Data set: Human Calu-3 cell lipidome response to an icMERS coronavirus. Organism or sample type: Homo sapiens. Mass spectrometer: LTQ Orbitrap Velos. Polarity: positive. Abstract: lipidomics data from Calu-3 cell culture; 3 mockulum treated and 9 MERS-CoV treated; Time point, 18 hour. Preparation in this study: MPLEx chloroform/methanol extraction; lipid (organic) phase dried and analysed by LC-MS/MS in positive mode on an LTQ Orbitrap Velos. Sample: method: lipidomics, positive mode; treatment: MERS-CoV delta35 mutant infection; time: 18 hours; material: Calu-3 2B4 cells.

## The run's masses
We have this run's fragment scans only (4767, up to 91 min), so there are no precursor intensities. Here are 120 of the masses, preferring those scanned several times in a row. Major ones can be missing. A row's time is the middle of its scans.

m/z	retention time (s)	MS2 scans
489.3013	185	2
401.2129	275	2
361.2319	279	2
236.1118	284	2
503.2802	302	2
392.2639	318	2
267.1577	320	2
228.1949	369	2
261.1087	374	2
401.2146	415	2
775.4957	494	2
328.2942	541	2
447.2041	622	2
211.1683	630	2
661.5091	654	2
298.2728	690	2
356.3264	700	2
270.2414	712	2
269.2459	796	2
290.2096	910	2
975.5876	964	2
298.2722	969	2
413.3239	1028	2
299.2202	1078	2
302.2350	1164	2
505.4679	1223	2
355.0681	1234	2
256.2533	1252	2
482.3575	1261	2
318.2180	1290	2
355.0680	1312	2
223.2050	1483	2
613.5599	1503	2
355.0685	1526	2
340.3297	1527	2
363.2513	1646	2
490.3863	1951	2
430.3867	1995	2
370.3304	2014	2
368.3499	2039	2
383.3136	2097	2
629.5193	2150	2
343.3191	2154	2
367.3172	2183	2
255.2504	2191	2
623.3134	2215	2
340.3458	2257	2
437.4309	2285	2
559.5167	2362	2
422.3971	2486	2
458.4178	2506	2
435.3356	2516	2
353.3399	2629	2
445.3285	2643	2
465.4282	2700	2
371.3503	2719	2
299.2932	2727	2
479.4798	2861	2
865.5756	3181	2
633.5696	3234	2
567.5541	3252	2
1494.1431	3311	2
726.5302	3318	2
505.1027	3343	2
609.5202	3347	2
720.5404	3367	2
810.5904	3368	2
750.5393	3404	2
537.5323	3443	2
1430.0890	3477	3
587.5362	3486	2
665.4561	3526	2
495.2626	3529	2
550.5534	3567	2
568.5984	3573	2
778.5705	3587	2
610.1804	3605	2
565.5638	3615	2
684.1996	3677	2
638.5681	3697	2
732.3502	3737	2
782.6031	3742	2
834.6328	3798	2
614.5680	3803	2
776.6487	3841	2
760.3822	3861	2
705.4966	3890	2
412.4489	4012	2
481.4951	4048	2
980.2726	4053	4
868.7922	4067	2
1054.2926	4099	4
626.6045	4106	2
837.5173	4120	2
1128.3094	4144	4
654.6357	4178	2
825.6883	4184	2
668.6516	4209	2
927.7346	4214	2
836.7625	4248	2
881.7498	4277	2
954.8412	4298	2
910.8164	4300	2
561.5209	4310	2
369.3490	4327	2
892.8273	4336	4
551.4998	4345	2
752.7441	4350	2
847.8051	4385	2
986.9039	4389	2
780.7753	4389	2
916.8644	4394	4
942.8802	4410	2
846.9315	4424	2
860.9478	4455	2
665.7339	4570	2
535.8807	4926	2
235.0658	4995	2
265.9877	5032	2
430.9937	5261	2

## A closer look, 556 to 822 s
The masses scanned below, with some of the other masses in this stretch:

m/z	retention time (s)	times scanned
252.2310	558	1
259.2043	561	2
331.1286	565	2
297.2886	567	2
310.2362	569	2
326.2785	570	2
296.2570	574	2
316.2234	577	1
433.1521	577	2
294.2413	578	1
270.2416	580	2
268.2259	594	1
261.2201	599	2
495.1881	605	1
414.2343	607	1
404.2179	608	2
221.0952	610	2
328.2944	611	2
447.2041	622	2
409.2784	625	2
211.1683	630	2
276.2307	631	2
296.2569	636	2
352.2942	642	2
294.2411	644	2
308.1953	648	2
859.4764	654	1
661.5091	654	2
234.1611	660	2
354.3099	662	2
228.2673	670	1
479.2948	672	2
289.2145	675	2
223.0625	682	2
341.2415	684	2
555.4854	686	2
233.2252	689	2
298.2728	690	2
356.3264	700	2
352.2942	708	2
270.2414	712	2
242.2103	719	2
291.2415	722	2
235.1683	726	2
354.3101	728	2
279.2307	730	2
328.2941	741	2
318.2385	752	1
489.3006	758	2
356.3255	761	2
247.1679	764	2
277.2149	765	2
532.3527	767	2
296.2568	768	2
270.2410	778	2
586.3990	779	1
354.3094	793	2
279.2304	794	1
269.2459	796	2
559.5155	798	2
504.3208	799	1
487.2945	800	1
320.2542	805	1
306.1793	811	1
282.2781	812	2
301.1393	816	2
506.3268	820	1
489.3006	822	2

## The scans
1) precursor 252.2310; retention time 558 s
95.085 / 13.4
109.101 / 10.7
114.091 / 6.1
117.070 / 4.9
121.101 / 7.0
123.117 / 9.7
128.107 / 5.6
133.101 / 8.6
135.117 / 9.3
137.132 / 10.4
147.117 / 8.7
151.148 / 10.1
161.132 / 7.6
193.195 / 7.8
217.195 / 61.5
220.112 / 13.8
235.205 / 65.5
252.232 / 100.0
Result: Composition C16H30NO+; not identified further. (p = 0.98). Likely class: Fatty Acyls.
Peak formulas, by exact mass: 252.232 precursor | 235.205 C16H27O+ loss of NH3 | 217.195 C16H25+ loss of H2O + NH3 | 193.195 C14H25+ loss of C2H5NO | 151.148 C11H19+ | 137.132 C10H17+ | 135.117 C10H15+ | 133.101 C10H13+ | 128.107 C7H14NO+ | 123.117 C9H15+ | 121.101 C9H13+ | 117.070 C9H9+ | 114.091 C6H12NO+ | 109.101 C8H13+ | 95.085 C7H11+

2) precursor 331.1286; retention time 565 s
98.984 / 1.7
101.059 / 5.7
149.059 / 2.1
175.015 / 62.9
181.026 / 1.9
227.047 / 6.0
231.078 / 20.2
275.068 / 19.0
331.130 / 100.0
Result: Best ion formula, uncertain: C15H24O6P+. (p = 0.50).
Peak formulas, by exact mass: 331.130 precursor | 275.068 C11H16O6P+ loss of C4H8 | 231.078 C10H16O4P+ | 227.047 C10H12O4P+ | 175.015 C6H8O4P+ | 101.059 C5H9O2+
Chance of each structure for C15H23O6P [M+H]+: 15% CCCCOP(=O)(OCC1(CO)COC1)Oc1ccccc1 (in silico) | 85% other

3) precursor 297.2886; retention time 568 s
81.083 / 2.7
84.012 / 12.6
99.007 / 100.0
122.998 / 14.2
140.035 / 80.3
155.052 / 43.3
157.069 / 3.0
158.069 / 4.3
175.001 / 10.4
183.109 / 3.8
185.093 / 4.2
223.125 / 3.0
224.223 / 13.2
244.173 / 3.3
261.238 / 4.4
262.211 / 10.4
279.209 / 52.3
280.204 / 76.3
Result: Composition C18H37N2O+; not identified further. This scan alone may not settle the call. Much of the strong signal is not assigned to this ion.

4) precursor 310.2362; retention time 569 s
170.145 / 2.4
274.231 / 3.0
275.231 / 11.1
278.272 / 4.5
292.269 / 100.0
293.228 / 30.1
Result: Composition C18H32NO3+; not identified further. This scan alone may not settle the call. Much of the strong signal is not assigned to this ion.

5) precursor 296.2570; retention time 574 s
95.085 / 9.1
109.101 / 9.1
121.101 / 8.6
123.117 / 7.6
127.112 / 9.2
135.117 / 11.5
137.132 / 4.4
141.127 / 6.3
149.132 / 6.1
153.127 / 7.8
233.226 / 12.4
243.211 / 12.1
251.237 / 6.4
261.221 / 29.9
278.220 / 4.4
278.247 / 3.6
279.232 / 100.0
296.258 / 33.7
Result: Composition C18H34NO2+; not identified further. (p = 1.00).
Peak formulas, by exact mass: 296.258 precursor | 279.232 C18H31O2+ loss of NH3 | 261.221 C18H29O+ loss of H2O + NH3 | 251.237 C17H31O+ loss of CH3NO | 243.211 C18H27+ loss of 2 H2O + NH3 | 233.226 C17H29+ loss of CH5NO2 | 153.127 C10H17O+ | 149.132 C11H17+ | 141.127 C9H17O+ | 137.132 C10H17+ | 135.117 C10H15+ | 127.112 C8H15O+ | 123.117 C9H15+ | 121.101 C9H13+ | 109.101 C8H13+ | 95.085 C7H11+

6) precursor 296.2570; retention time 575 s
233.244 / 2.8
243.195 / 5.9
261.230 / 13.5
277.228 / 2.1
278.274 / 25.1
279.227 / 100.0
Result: Best ion formula, uncertain: C18H34NO2+.

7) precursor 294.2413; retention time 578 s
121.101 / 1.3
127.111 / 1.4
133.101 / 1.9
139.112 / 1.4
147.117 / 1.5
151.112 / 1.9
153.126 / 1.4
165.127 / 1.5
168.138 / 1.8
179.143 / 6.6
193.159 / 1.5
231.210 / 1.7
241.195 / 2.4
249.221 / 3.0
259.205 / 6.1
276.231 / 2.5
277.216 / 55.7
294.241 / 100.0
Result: Composition C18H32NO2+; not identified further. (p = 1.00).
Peak formulas, by exact mass: 294.241 precursor | 277.216 C18H29O2+ loss of NH3 | 276.231 C18H30NO+ loss of H2O | 259.205 C18H27O+ loss of H2O + NH3 | 249.221 C17H29O+ loss of CH3NO | 241.195 C18H25+ loss of 2 H2O + NH3 | 179.143 C12H19O+

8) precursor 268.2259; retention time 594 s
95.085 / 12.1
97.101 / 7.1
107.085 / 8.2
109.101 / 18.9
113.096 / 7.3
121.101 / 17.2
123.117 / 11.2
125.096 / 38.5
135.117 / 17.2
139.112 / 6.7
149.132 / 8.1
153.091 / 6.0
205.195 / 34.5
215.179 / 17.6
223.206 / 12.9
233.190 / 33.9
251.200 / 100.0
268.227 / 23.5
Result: Composition C16H30NO2+; not identified further. (p = 0.99).
Peak formulas, by exact mass: 268.227 precursor | 251.200 C16H27O2+ loss of NH3 | 233.190 C16H25O+ loss of H2O + NH3 | 223.206 C15H27O+ loss of CH3NO | 215.179 C16H23+ loss of 2 H2O + NH3 | 205.195 C15H25+ loss of CH5NO2 | 153.091 C9H13O2+ | 149.132 C11H17+ | 139.112 C9H15O+ | 135.117 C10H15+ | 125.096 C8H13O+ | 123.117 C9H15+ | 121.101 C9H13+ | 113.096 C7H13O+ | 109.101 C8H13+ | 107.085 C8H11+ | 97.101 C7H13+ | 95.085 C7H11+

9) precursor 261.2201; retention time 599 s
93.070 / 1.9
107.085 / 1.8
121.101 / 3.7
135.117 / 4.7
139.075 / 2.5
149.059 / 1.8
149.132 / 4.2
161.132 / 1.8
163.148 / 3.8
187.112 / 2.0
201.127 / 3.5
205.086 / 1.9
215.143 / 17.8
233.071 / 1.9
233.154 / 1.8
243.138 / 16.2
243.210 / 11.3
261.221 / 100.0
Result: Composition C18H29O+; not identified further.

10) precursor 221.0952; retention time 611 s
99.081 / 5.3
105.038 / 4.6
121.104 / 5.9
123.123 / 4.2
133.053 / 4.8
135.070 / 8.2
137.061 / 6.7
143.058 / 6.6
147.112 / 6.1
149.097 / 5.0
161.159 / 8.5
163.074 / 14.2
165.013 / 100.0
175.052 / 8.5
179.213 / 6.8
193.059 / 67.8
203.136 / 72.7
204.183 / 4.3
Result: Composition C16H13O+; not identified further. This scan alone may not settle the call. Much of the strong signal is not assigned to this ion.

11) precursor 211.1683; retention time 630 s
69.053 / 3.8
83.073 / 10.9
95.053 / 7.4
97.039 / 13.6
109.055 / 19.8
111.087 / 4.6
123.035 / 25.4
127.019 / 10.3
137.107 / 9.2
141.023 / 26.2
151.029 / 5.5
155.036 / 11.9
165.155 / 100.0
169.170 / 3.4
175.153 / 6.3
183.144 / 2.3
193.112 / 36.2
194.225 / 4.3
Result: Best ion formula, uncertain: C13H23O2+. This scan alone may not settle the call. Much of the strong signal is not assigned to this ion.

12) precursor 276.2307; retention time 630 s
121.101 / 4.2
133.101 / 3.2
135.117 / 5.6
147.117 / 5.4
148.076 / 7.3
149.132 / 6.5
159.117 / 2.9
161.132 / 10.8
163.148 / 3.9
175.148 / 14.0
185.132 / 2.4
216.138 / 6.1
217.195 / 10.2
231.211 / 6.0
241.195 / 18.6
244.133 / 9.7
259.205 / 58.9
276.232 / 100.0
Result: Tentatively the lipid FA 18:4 amide (C18H29NO, [M+H]+). (p = 0.51).
Peak formulas, by exact mass: 276.232 precursor | 259.205 C18H27O+ loss of NH3 | 241.195 C18H25+ loss of H2O + NH3 | 231.211 C17H27+ loss of CH3NO | 217.195 C16H25+ loss of C2H5NO | 175.148 C13H19+ | 163.148 C12H19+ | 161.132 C12H17+ | 159.117 C12H15+ | 149.132 C11H17+ | 148.076 C9H10NO+ | 147.117 C11H15+ | 135.117 C10H15+ | 133.101 C10H13+ | 121.101 C9H13+

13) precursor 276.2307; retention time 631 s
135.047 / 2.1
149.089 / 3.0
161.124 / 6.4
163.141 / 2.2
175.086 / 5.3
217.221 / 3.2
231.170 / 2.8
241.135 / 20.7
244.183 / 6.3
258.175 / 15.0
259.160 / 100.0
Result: Composition C18H30NO+; not identified further. This scan alone may not settle the call. Much of the strong signal is not assigned to this ion.

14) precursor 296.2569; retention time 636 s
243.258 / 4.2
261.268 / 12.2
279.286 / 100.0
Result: Best ion formula, uncertain: C18H34NO2+. Another ion of the same compound would help confirm this. Much of the strong signal is not assigned to this ion.

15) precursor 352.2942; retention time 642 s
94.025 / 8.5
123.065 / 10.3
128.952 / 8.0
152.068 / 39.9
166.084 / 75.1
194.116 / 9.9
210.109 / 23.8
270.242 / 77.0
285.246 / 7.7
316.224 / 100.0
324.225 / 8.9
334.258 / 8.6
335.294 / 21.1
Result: Best ion formula, uncertain: C20H38N3O2+. This scan alone may not settle the call.

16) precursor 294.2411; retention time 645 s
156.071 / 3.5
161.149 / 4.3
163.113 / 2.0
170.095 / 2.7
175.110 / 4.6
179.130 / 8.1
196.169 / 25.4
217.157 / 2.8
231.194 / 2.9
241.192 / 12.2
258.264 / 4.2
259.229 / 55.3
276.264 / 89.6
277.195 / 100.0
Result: Composition C18H32NO2+; not identified further. This scan alone may not settle the call. Much of the strong signal is not assigned to this ion.

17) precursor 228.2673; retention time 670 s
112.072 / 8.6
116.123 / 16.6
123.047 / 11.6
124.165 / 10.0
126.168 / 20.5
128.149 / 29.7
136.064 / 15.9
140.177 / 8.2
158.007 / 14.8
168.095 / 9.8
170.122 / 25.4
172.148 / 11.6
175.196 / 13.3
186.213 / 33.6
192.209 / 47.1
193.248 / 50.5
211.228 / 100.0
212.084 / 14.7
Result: Best ion formula, uncertain: C15H34N+. Much of the strong signal is not assigned to this ion.

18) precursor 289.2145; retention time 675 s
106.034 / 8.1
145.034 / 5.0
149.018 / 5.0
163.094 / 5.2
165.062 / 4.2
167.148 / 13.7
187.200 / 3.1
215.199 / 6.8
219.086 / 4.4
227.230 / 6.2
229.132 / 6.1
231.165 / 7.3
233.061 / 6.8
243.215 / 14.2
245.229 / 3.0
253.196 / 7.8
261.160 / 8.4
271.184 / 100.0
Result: Composition C19H29O2+; not identified further. This scan alone may not settle the call. Much of the strong signal is not assigned to this ion.

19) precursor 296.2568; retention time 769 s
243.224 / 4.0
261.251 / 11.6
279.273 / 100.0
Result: Best ion formula, uncertain: C18H34NO2+. Much of the strong signal is not assigned to this ion.

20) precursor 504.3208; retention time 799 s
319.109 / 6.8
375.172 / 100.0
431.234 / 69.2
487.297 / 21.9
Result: Best ion formula, uncertain: C29H47NO4P+. (p = 0.59).
Peak formulas, by exact mass: 487.297 C29H44O4P+ loss of NH3 | 431.234 C25H36O4P+ loss of C4H11N | 375.172 C21H28O4P+ | 319.109 C17H20O4P+
Chance of each structure for C29H43O4P [M+NH4]+: 47% CC(C)(C)c1cc2c(c(C(C)(C)C)c1)OP(=O)(O)Oc1c(cc(C(C)(C)C)cc1C(C)(C)C)C2 | 53% other

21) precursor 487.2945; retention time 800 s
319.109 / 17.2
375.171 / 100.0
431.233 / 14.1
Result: [M+H]+ of C29H43O4P; best candidate, uncertain: CC(C)(C)c1cc2c(c(C(C)(C)C)c1)OP(=O)(O)Oc1c(cc(C(C)(C)C)cc1C(C)(C)C)C2. (p = 0.54).
Peak formulas, by exact mass: 431.233 C25H36O4P+ loss of C4H8 | 375.171 C21H28O4P+ | 319.109 C17H20O4P+
Chance of each structure for C29H43O4P [M+H]+: 54% CC(C)(C)c1cc2c(c(C(C)(C)C)c1)OP(=O)(O)Oc1c(cc(C(C)(C)C)cc1C(C)(C)C)C2 | 4% CC(C)(C)c1ccc2c(C(C)(C)C)c1Cc1c(C(C)(C)C)ccc(c1C(C)(C)C)OP(=O)(O)O2 | 4% COP1(=O)Oc2c(cc(C(C)(C)C)cc2C(C)(C)C)-c2cc(C(C)(C)C)cc(C(C)(C)C)c2O1 | 4% CC(C)(C)c1cc2c(c(C(C)(C)C)c1)Cc1c(cc(C(C)(C)C)cc1C(C)(C)C)OP(=O)(O)O2 | 34% other

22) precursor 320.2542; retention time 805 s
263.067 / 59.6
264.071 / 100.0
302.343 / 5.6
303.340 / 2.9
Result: Best ion formula, uncertain: C18H35NNaO2+. Another ion of the same compound would help confirm this.

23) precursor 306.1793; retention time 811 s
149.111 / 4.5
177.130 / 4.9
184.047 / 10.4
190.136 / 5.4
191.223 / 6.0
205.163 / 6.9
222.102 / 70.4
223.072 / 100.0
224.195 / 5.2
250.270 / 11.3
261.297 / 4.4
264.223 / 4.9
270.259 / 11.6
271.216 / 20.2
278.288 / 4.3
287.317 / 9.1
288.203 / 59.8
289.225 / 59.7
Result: Best ion formula, uncertain: C16H24N3O3+. This scan alone may not settle the call.

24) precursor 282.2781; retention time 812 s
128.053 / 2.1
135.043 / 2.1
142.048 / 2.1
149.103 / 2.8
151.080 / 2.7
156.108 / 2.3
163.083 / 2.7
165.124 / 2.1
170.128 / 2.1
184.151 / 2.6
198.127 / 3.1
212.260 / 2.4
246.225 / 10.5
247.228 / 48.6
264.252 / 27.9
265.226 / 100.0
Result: Best ion formula, uncertain: C18H36NO+. Much of the strong signal is not assigned to this ion.

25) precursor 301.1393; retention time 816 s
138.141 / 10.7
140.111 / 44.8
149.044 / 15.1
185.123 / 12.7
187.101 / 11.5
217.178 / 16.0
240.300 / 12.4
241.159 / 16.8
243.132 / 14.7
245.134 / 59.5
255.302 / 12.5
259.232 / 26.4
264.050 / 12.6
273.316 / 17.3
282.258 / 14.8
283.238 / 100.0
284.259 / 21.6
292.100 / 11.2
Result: Composition C16H22NaO4+; not identified further. This scan alone may not settle the call. Much of the strong signal is not assigned to this ion.

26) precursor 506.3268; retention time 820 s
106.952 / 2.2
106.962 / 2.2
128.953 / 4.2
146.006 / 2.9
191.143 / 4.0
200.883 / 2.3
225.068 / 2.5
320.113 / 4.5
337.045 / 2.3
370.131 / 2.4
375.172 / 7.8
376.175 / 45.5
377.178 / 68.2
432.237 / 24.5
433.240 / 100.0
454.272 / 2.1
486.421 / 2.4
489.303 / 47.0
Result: Precursor loses NH3 to 489.303. Candidate ion formulas, none certain: C29H48NO4S+ 0.54; C23H49NNaO9+ 0.13. Assuming C29H48NO4S+: fragments: 489.303 C29H45O4S+, 433.240 C25H37O4S+, 377.178 C21H29O4S+, 191.143 C13H19O+. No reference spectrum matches.

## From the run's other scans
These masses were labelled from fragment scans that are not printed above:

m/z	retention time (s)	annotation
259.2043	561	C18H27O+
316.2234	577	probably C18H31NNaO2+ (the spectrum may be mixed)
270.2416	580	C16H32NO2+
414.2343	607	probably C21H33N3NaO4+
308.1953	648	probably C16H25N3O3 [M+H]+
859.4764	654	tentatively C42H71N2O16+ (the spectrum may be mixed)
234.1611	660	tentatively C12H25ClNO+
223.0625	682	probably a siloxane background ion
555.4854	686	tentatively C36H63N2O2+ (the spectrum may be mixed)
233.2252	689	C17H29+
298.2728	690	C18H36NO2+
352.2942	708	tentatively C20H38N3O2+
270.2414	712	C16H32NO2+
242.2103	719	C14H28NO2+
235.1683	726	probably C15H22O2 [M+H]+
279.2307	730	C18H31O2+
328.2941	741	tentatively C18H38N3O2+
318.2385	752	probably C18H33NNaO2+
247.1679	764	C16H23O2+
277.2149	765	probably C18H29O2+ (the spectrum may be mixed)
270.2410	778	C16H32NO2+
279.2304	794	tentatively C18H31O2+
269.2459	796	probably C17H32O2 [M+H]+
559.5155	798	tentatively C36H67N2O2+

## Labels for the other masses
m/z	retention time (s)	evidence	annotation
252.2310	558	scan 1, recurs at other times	C16H30NO+ (perhaps background, or a peak's tail)
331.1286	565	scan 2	tentatively C15H24O6P+
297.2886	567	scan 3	probably C18H37N2O+ (the spectrum may be mixed)
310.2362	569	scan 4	probably C18H32NO3+ (the spectrum may be mixed)
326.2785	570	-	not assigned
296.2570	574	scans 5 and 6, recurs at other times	C18H34NO2+ (perhaps background, or a peak's tail)
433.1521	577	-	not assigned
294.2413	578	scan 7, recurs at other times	C18H32NO2+ (perhaps background, or a peak's tail)
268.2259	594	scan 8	C16H30NO2+
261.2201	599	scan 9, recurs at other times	probably C18H29O+ (perhaps background, or a peak's tail)
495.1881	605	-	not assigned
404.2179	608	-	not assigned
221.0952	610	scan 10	probably C16H13O+ (the spectrum may be mixed)
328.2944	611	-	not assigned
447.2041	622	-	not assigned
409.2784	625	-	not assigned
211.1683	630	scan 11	tentatively C13H23O2+ (the spectrum may be mixed)
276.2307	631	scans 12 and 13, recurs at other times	tentatively FA 18:4 amide, C18H29NO [M+H]+ (perhaps background, or a peak's tail)
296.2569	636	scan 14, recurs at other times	tentatively C18H34NO2+ (the spectrum may be mixed) (perhaps background, or a peak's tail)
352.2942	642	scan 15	tentatively C20H38N3O2+
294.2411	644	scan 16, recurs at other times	probably C18H32NO2+ (the spectrum may be mixed) (perhaps background, or a peak's tail)
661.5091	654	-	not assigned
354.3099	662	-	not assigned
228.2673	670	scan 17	tentatively C15H34N+ (the spectrum may be mixed)
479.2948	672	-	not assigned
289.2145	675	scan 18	probably C19H29O2+ (the spectrum may be mixed)
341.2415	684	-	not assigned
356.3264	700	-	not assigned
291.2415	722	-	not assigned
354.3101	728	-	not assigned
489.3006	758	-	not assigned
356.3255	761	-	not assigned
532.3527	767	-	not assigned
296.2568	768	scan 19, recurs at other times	tentatively C18H34NO2+ (the spectrum may be mixed) (perhaps background, or a peak's tail)
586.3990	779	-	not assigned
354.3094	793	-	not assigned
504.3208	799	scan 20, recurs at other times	tentatively C29H47NO4P+ (perhaps background, or a peak's tail)
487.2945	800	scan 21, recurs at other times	tentatively CC(C)(C)c1cc2c(c(C(C)(C)C)c1)OP(=O)(O)Oc1c(cc(C(C)(C)C)cc1C(C)(C)C)C2, C29H43O4P [M+H]+, usually a lab contaminant (perhaps background, or a peak's tail)
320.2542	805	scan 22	tentatively C18H35NNaO2+
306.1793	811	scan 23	tentatively C16H24N3O3+
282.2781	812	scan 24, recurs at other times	tentatively C18H36NO+ (the spectrum may be mixed) (perhaps background, or a peak's tail)
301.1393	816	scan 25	probably C16H22NaO4+ (the spectrum may be mixed)
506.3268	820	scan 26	not assigned
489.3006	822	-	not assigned